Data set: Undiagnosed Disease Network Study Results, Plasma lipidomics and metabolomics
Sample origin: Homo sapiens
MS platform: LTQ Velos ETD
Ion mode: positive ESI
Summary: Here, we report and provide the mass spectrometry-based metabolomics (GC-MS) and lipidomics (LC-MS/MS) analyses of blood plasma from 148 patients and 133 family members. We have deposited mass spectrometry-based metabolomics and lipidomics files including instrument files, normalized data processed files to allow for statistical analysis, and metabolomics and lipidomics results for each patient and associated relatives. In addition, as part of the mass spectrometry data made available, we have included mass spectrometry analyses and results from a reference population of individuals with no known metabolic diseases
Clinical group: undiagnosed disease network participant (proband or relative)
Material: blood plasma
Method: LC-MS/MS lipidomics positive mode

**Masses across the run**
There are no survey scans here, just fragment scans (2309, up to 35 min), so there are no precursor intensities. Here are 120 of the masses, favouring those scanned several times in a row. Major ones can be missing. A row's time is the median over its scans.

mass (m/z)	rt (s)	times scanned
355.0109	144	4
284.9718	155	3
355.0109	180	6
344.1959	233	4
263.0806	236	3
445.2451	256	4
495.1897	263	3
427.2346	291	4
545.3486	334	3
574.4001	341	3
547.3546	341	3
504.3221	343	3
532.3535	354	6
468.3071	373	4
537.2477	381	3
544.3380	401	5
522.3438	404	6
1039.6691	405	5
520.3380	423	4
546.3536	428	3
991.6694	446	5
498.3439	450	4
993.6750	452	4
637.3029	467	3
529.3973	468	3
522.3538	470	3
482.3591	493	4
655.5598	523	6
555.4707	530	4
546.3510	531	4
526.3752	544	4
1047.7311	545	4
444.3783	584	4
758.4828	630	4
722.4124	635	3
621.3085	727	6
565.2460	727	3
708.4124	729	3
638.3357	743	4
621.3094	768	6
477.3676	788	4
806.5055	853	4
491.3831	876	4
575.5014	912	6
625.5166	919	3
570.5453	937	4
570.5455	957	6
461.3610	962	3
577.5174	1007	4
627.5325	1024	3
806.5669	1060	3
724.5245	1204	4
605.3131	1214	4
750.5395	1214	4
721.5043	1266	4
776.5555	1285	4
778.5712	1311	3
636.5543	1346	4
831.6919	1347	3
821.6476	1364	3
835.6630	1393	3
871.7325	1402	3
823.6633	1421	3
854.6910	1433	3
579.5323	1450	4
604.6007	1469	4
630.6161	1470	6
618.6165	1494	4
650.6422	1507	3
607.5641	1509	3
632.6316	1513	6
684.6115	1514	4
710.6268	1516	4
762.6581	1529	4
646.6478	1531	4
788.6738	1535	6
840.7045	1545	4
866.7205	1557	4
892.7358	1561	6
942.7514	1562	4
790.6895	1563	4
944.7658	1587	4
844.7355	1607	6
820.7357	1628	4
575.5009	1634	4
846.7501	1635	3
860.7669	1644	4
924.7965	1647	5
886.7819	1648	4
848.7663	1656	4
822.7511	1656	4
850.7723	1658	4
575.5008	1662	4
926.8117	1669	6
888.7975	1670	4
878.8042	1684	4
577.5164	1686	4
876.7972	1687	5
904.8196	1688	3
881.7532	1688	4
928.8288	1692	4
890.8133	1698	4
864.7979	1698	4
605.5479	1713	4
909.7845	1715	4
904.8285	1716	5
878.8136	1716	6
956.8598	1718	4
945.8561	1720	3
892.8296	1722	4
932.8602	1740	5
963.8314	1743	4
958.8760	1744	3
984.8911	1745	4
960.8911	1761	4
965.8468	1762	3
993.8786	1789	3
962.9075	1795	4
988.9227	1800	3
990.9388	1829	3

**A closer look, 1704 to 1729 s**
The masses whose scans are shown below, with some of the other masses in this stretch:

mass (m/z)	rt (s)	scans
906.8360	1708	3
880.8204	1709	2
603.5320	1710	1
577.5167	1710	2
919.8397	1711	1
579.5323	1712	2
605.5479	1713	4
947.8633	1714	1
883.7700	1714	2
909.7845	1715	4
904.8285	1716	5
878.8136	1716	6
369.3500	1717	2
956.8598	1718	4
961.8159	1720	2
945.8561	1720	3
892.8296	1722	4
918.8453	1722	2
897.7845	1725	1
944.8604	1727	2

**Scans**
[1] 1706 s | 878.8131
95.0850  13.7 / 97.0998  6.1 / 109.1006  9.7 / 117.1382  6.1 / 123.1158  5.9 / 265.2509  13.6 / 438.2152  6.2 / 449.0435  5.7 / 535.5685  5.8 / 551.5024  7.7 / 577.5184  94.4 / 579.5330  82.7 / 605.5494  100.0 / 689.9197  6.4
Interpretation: triacylglycerol; TG 52:1; C55H104O6; [M+NH4]+.
Fragment ions:
  605.5494 C39H73O4+
  579.5330 C37H71O4+
  577.5184 C37H69O4+
  551.5024 C35H67O4+
  265.2509 C18H33O+
  123.1158 C9H15+
  109.1006 C8H13+
  95.0850 C7H11+

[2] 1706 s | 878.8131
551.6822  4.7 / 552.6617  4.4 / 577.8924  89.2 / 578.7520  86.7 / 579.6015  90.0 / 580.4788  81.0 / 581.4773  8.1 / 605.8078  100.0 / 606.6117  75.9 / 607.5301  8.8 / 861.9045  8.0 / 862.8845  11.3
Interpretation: Ion formula probably C55H108NO6+. Some main peaks are unassigned, so the spectrum may be mixed.

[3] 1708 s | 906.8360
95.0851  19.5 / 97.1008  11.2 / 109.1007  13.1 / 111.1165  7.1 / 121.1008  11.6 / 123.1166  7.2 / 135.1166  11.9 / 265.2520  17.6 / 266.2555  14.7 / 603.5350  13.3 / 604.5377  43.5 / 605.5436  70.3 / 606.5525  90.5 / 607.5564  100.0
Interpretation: Ion formula probably C57H110NO6+. The selected precursor is its M+2 isotope peak.

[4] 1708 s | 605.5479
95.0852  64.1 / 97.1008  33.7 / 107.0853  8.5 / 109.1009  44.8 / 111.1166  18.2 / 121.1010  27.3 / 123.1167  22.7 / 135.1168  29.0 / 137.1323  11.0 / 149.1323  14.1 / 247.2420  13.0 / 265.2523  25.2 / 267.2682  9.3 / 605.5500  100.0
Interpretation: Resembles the [M+H-H2O]+ spectrum of DG 34:1 (m/z 577.5190); the precursor differs by +C2H4. That gives C39H73O4+. Treat the relationship as a lead only.
Fragment ions:
  605.5500 C39H73O4+ (precursor)
  267.2682 C18H35O+
  265.2523 C18H33O+
  247.2420 C18H31+
  149.1323 C11H17+
  137.1323 C10H17+
  135.1168 C10H15+
  123.1167 C9H15+
  121.1010 C9H13+
  111.1166 C8H15+
  109.1009 C8H13+
  107.0853 C8H11+
  97.1008 C7H13+
  95.0852 C7H11+

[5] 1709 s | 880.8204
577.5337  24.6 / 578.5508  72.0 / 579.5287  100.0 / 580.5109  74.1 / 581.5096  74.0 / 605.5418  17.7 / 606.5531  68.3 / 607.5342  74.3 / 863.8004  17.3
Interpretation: The ion is C55H108NO6+. The selected precursor is its M+2 isotope peak.

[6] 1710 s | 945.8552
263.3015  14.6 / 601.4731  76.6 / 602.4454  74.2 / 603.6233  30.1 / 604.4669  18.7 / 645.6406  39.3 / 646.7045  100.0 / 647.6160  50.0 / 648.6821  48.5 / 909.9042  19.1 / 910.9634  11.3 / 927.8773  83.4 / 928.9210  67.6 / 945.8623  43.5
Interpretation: Ion formula probably C59H113N2O6+. This ion alone may not settle the call.

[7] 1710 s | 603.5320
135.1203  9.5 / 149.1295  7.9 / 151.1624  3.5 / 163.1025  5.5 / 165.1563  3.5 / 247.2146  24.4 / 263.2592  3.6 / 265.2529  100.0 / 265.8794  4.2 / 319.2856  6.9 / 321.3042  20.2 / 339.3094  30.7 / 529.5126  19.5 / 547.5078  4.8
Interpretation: Ion formula probably C39H71O4+. Estimated probability 0.84.
Fragment ions:
  547.5078 C36H67O3+ (loss of C3H4O)
  265.2529 C18H33O+

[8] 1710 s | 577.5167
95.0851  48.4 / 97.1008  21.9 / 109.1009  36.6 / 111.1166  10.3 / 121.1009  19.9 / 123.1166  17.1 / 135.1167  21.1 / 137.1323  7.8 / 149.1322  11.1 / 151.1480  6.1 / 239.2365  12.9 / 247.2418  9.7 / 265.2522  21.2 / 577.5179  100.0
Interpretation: The ion is C37H69O4+. Estimated probability 1.00.
Fragment ions:
  577.5179 C37H69O4+ (precursor)
  265.2522 C18H33O+
  247.2418 C18H31+
  239.2365 C16H31O+
  151.1480 C11H19+
  149.1322 C11H17+
  137.1323 C10H17+
  135.1167 C10H15+
  123.1166 C9H15+
  121.1009 C9H13+
  111.1166 C8H15+
  109.1009 C8H13+
  97.1008 C7H13+
  95.0851 C7H11+

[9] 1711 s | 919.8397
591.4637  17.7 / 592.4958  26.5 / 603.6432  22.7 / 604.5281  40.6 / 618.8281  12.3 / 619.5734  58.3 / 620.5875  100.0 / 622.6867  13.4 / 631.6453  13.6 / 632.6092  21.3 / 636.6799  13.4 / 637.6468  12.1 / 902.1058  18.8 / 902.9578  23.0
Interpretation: Ion formula probably C57H111N2O6+. This ion alone may not settle the call.

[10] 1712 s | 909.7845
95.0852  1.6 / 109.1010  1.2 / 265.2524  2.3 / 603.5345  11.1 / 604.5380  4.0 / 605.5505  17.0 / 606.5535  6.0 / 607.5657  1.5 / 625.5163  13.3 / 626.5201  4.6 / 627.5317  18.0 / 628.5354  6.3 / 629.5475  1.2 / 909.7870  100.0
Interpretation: Likely formula C57H106O6 ([M+Na]+, ion C57H106NaO6+). Estimated probability 0.95. Class: Glycerolipids.
Fragment ions:
  909.7870 C57H106NaO6+ (precursor)
  625.5163 C39H70NaO4+
  607.5657 C39H75O4+
  605.5505 C39H73O4+
  603.5345 C39H71O4+
  265.2524 C18H33O+
  109.1010 C8H13+
  95.0852 C7H11+

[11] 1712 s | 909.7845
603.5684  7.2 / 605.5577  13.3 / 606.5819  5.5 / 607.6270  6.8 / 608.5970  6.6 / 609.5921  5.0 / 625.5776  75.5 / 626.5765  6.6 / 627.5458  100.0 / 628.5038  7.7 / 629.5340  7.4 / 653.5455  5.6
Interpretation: The ion is C57H106NaO6+. A better scan would help confirm this.

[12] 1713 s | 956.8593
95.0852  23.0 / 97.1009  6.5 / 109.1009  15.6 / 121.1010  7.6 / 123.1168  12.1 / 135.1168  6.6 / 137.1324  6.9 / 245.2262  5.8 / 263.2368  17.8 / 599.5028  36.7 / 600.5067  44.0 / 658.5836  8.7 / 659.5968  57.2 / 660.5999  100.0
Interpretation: Level 3: TG 58:4 | C61H110O6 | [M+NH4]+.
Fragment ions:
  659.5968 C43H79O4+
  599.5028 C39H67O4+
  263.2368 C18H31O+
  245.2262 C18H29+
  137.1324 C10H17+
  135.1168 C10H15+
  123.1168 C9H15+
  121.1010 C9H13+
  109.1009 C8H13+
  97.1009 C7H13+
  95.0852 C7H11+

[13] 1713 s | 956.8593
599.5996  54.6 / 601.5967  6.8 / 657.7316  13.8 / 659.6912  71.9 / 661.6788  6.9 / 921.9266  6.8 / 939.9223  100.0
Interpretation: Ion formula probably C61H114NO6+. Estimated probability 0.77.
Fragment ions:
  599.5996 C41H77NO+•

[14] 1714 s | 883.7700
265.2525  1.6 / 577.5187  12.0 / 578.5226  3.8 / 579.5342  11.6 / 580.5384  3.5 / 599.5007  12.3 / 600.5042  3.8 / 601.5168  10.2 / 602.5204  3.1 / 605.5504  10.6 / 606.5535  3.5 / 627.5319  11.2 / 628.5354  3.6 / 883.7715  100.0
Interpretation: Comes out with scan 1, and the two masses fit one molecule, C55H104O6, as [M+NH4]+ there and [M+Na]+ here. The ion is then C55H104NaO6+.
Fragment ions:
  883.7715 C55H104NaO6+ (precursor)
  627.5319 C39H72NaO4+
  605.5504 C39H73O4+
  599.5007 C37H68NaO4+
  579.5342 C37H71O4+
  577.5187 C37H69O4+
  265.2525 C18H33O+

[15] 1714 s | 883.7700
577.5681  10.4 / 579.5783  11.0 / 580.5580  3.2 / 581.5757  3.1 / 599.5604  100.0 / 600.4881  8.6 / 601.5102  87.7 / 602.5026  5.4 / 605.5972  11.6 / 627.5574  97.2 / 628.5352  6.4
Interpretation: Appears at about the same time as scan 1, and together they fit one molecule, C55H104O6, as [M+NH4]+ there and [M+Na]+ here. The ion is then C55H104NaO6+.

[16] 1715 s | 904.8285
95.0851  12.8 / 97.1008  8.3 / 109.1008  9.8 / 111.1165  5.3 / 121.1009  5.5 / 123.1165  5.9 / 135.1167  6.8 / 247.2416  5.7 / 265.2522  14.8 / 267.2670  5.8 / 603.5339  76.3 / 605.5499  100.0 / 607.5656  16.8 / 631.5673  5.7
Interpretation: Comes out with scan 10, and the two masses fit one molecule, C57H106O6, as [M+Na]+ there and [M+NH4]+ here. [M+NH4]+ of TG 54:2, C57H106O6 (rule-based lipid annotation). Only the total of carbons and double bonds is known.
Fragment ions:
  631.5673 C41H75O4+
  607.5656 C39H75O4+
  605.5499 C39H73O4+
  603.5339 C39H71O4+
  267.2670 C18H35O+
  265.2522 C18H33O+
  247.2416 C18H31+
  135.1167 C10H15+
  123.1165 C9H15+
  121.1009 C9H13+
  111.1165 C8H15+
  109.1008 C8H13+
  97.1008 C7H13+
  95.0851 C7H11+

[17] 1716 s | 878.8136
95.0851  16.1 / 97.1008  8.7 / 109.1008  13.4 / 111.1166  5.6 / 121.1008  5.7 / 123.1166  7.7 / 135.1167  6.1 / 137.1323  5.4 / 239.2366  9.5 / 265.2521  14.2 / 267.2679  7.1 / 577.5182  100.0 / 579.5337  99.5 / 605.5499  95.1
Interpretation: [M+NH4]+ of TG 52:1, C55H104O6 (rule-based lipid annotation).
Fragment ions:
  605.5499 C39H73O4+
  579.5337 C37H71O4+
  577.5182 C37H69O4+
  267.2679 C18H35O+
  265.2521 C18H33O+
  239.2366 C16H31O+
  137.1323 C10H17+
  135.1167 C10H15+
  123.1166 C9H15+
  121.1008 C9H13+
  111.1166 C8H15+
  109.1008 C8H13+
  97.1008 C7H13+
  95.0851 C7H11+

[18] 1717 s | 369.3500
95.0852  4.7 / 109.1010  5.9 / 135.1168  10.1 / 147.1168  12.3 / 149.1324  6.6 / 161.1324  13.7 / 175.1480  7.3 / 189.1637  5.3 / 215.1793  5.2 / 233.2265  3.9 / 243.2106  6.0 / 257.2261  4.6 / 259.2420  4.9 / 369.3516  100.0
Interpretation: The ion is C27H45+. Estimated probability 1.00. Class: Steroids and steroid derivatives.
Fragment ions:
  369.3516 C27H45+ (precursor)
  259.2420 C19H31+ (loss of C8H14)
  257.2261 C19H29+ (loss of C8H16)
  243.2106 C18H27+ (loss of C9H18)
  233.2265 C17H29+ (loss of C10H16)
  215.1793 C16H23+ (loss of C11H22)
  189.1637 C14H21+ (loss of C13H24)
  175.1480 C13H19+ (loss of C14H26)
  161.1324 C12H17+
  149.1324 C11H17+
  147.1168 C11H15+
  135.1168 C10H15+
  109.1010 C8H13+
  95.0852 C7H11+

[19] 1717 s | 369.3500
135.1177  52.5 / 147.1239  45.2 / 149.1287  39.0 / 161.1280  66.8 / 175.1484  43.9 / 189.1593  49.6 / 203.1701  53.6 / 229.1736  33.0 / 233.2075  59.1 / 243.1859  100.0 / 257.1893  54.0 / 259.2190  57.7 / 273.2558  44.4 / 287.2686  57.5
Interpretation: Ion formula probably C27H45+. A better scan would help confirm this. Some main peaks are unassigned, so the spectrum may be mixed.

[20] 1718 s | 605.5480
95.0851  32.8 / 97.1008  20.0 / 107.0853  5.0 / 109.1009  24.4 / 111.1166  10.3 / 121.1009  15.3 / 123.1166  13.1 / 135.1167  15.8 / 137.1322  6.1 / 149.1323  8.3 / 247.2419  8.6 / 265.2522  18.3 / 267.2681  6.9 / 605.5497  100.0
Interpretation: The ion is C39H73O4+. Estimated probability 0.96. Class: Glycerolipids.
Fragment ions:
  605.5497 C39H73O4+ (precursor)
  267.2681 C18H35O+
  265.2522 C18H33O+
  247.2419 C18H31+
  149.1323 C11H17+
  137.1322 C10H17+
  135.1167 C10H15+
  123.1166 C9H15+
  121.1009 C9H13+
  111.1166 C8H15+
  109.1009 C8H13+
  107.0853 C8H11+
  97.1008 C7H13+
  95.0851 C7H11+

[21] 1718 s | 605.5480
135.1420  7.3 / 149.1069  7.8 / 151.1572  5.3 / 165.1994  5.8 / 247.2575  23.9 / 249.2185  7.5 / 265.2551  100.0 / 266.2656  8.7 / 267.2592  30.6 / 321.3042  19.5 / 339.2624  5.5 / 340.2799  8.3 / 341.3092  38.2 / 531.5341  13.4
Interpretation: The ion is C39H73O4+. A better scan would help confirm this.

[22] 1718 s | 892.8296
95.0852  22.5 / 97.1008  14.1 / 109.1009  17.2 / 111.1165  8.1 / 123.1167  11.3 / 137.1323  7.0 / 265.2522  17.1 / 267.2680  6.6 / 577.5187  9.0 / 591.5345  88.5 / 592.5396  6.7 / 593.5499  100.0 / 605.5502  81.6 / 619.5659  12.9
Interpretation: Level 3: TG 53:1 | C56H106O6 | [M+NH4]+.
Fragment ions:
  619.5659 C40H75O4+
  605.5502 C39H73O4+
  593.5499 C38H73O4+
  591.5345 C38H71O4+
  577.5187 C37H69O4+
  267.2680 C18H35O+
  265.2522 C18H33O+
  137.1323 C10H17+
  123.1167 C9H15+
  111.1165 C8H15+
  109.1009 C8H13+
  97.1008 C7H13+
  95.0852 C7H11+

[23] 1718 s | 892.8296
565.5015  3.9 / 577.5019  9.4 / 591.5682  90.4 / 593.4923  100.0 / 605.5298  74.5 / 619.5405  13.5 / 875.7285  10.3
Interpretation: Ion formula probably C56H110NO6+. Some main peaks are unassigned, so the spectrum may be mixed.

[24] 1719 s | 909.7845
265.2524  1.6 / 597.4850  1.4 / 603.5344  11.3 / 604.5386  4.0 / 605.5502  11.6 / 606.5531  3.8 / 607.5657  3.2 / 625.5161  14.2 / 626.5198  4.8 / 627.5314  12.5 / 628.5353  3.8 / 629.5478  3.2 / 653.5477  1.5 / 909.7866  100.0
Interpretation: Comes out with scan 16, and the two masses fit one molecule, C57H106O6, as [M+NH4]+ there and [M+Na]+ here. So this ion is probably C57H106NaO6+.
Fragment ions:
  909.7866 C57H106NaO6+ (precursor)
  653.5477 C41H74NaO4+
  625.5161 C39H70NaO4+
  607.5657 C39H75O4+
  605.5502 C39H73O4+
  603.5344 C39H71O4+
  597.4850 C37H66NaO4+
  265.2524 C18H33O+

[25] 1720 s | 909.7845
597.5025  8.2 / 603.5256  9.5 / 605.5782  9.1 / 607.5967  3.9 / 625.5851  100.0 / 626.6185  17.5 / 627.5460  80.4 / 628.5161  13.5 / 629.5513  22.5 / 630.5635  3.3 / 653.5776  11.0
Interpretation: Comes out with scan 16, and the two masses fit one molecule, C57H106O6, as [M+NH4]+ there and [M+Na]+ here. That would make the ion C57H106NaO6+.

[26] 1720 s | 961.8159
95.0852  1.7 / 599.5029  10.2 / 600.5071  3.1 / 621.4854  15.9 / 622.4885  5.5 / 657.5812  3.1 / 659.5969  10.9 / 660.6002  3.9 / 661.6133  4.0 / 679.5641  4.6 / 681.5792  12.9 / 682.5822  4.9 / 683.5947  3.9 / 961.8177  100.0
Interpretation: Elutes with scan 12, and the two masses fit one molecule, C61H110O6, as [M+NH4]+ there and [M+Na]+ here. That would make the ion C61H110NaO6+.
Fragment ions:
  961.8177 C61H110NaO6+ (precursor)
  661.6133 C43H81O4+
  659.5969 C43H79O4+
  657.5812 C43H77O4+
  621.4854 C39H66NaO4+
  599.5029 C39H67O4+
  95.0852 C7H11+

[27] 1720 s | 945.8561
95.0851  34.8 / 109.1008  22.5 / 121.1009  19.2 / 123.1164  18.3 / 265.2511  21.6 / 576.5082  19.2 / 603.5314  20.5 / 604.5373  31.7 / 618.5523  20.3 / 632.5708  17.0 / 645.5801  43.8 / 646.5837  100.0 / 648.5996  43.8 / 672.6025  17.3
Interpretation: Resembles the [M+NH4]+ spectrum of TG 55:3 (m/z 916.8328); the precursor differs by +CH3N. Likely C59H109NO6, observed as [M+NH4]+. Treat the relationship as a lead only.
Fragment ions:
  645.5801 C42H77O4+
  265.2511 C18H33O+
  123.1164 C9H15+
  121.1009 C9H13+
  109.1008 C8H13+
  95.0851 C7H11+

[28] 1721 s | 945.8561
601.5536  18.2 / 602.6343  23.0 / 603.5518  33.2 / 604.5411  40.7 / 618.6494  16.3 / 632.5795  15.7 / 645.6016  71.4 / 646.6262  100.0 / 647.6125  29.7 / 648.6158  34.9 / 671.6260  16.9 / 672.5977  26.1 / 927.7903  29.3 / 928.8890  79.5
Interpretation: Ion formula probably C59H113N2O6+. This ion alone may not settle the call. Estimated probability 0.78.
Fragment ions:
  671.6260 C40H83N2O5+
  645.6016 C39H81O6+
  632.5795 C37H78NO6+
  604.5411 C39H72O4+•
  601.5536 C40H73O3+

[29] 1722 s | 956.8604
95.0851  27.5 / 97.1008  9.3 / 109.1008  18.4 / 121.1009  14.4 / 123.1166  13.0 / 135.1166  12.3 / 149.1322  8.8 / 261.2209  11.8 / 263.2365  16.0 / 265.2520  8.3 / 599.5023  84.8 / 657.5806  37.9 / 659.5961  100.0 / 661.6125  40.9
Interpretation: Lipid: TG 58:4 (C61H110O6, [M+NH4]+).
Fragment ions:
  661.6125 C43H81O4+
  659.5961 C43H79O4+
  657.5806 C43H77O4+
  599.5023 C39H67O4+
  265.2520 C18H33O+
  263.2365 C18H31O+
  261.2209 C18H29O+
  149.1322 C11H17+
  135.1166 C10H15+
  123.1166 C9H15+
  121.1009 C9H13+
  109.1008 C8H13+
  97.1008 C7H13+
  95.0851 C7H11+

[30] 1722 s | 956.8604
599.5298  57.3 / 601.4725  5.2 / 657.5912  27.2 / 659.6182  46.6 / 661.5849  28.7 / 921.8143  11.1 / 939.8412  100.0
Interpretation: Ion formula probably C61H114NO6+.

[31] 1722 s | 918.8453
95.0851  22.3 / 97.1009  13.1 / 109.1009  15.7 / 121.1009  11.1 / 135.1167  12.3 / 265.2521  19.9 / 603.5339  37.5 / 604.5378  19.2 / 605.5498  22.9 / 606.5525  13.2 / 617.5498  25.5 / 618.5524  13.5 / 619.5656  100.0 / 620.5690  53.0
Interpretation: [M+NH4]+ of TG 55:2, C58H108O6 (rule-based lipid annotation). Sum composition; the individual chains are not resolved.
Fragment ions:
  619.5656 C40H75O4+
  617.5498 C40H73O4+
  605.5498 C39H73O4+
  603.5339 C39H71O4+
  265.2521 C18H33O+
  135.1167 C10H15+
  121.1009 C9H13+
  109.1009 C8H13+
  97.1009 C7H13+
  95.0851 C7H11+

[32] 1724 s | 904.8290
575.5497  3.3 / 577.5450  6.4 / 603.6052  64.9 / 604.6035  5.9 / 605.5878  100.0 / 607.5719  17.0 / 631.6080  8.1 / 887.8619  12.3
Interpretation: This mass peaks at the same time as that of scan 10, and the two masses fit one molecule, C57H106O6, as [M+Na]+ there and [M+NH4]+ here. So this ion is probably C57H110NO6+.
Fragment ions:
  605.5878 C40H77O3+
  604.6035 C40H78NO2+
  603.6052 C41H79O2+

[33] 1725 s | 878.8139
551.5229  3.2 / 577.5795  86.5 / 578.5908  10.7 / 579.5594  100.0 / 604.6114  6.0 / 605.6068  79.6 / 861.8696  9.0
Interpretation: Ion formula probably C55H108NO6+. Estimated probability 0.71.

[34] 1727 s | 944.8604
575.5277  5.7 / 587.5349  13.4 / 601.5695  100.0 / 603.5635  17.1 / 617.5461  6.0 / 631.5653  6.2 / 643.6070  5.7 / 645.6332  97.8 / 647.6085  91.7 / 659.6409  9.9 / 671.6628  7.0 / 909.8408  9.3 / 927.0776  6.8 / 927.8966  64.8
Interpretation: Ion formula probably C60H114NO6+.

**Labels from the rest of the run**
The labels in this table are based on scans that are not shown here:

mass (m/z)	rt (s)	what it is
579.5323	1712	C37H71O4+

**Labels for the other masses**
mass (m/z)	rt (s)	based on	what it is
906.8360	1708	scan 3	perhaps an isotope peak of C57H110NO6+
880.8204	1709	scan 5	perhaps an isotope peak of C55H108NO6+
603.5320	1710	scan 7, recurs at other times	tentatively C39H71O4+ (perhaps background, or a peak's tail)
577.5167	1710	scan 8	C37H69O4+
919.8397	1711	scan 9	tentatively C57H111N2O6+
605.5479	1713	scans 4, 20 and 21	C39H73O4+
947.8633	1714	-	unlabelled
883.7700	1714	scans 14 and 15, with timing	probably [M+Na]+ of the molecule that gives 878.8136 (TG 52:1)
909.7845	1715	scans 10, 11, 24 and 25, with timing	probably [M+Na]+ of the molecule that gives 904.8285 (TG 54:2)
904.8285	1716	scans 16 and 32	TG 54:2, C57H106O6 [M+NH4]+
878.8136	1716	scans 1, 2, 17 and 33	TG 52:1, C55H104O6 [M+NH4]+
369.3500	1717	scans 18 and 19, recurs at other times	C27H45+ (perhaps background, or a peak's tail)
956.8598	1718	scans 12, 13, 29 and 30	TG 58:4, C61H110O6 [M+NH4]+
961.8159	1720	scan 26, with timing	probably [M+Na]+ of the molecule that gives 956.8598 (TG 58:4)
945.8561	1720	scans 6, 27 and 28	probably C59H109NO6 [M+NH4]+
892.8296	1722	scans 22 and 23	TG 53:1, C56H106O6 [M+NH4]+
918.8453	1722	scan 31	TG 55:2, C58H108O6 [M+NH4]+
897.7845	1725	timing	probably [M+Na]+ of the molecule that gives 892.8296 (TG 53:1)
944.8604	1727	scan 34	tentatively C60H114NO6+

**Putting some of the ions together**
- At 1716 s, 2 masses probably come from one molecule, TG 54:2 (C57H106O6): 904.8285 [M+NH4]+ and 909.7845 [M+Na]+.
- At 1716 s, 2 masses probably come from one molecule, TG 52:1 (C55H104O6): 878.8136 [M+NH4]+ and 883.7700 [M+Na]+.
- At 1718 s, 2 masses probably come from one molecule, TG 58:4 (C61H110O6): 956.8598 [M+NH4]+ and 961.8159 [M+Na]+.
- At 1722 s, 2 masses probably come from one molecule, TG 53:1 (C56H106O6): 892.8296 [M+NH4]+ and 897.7845 [M+Na]+.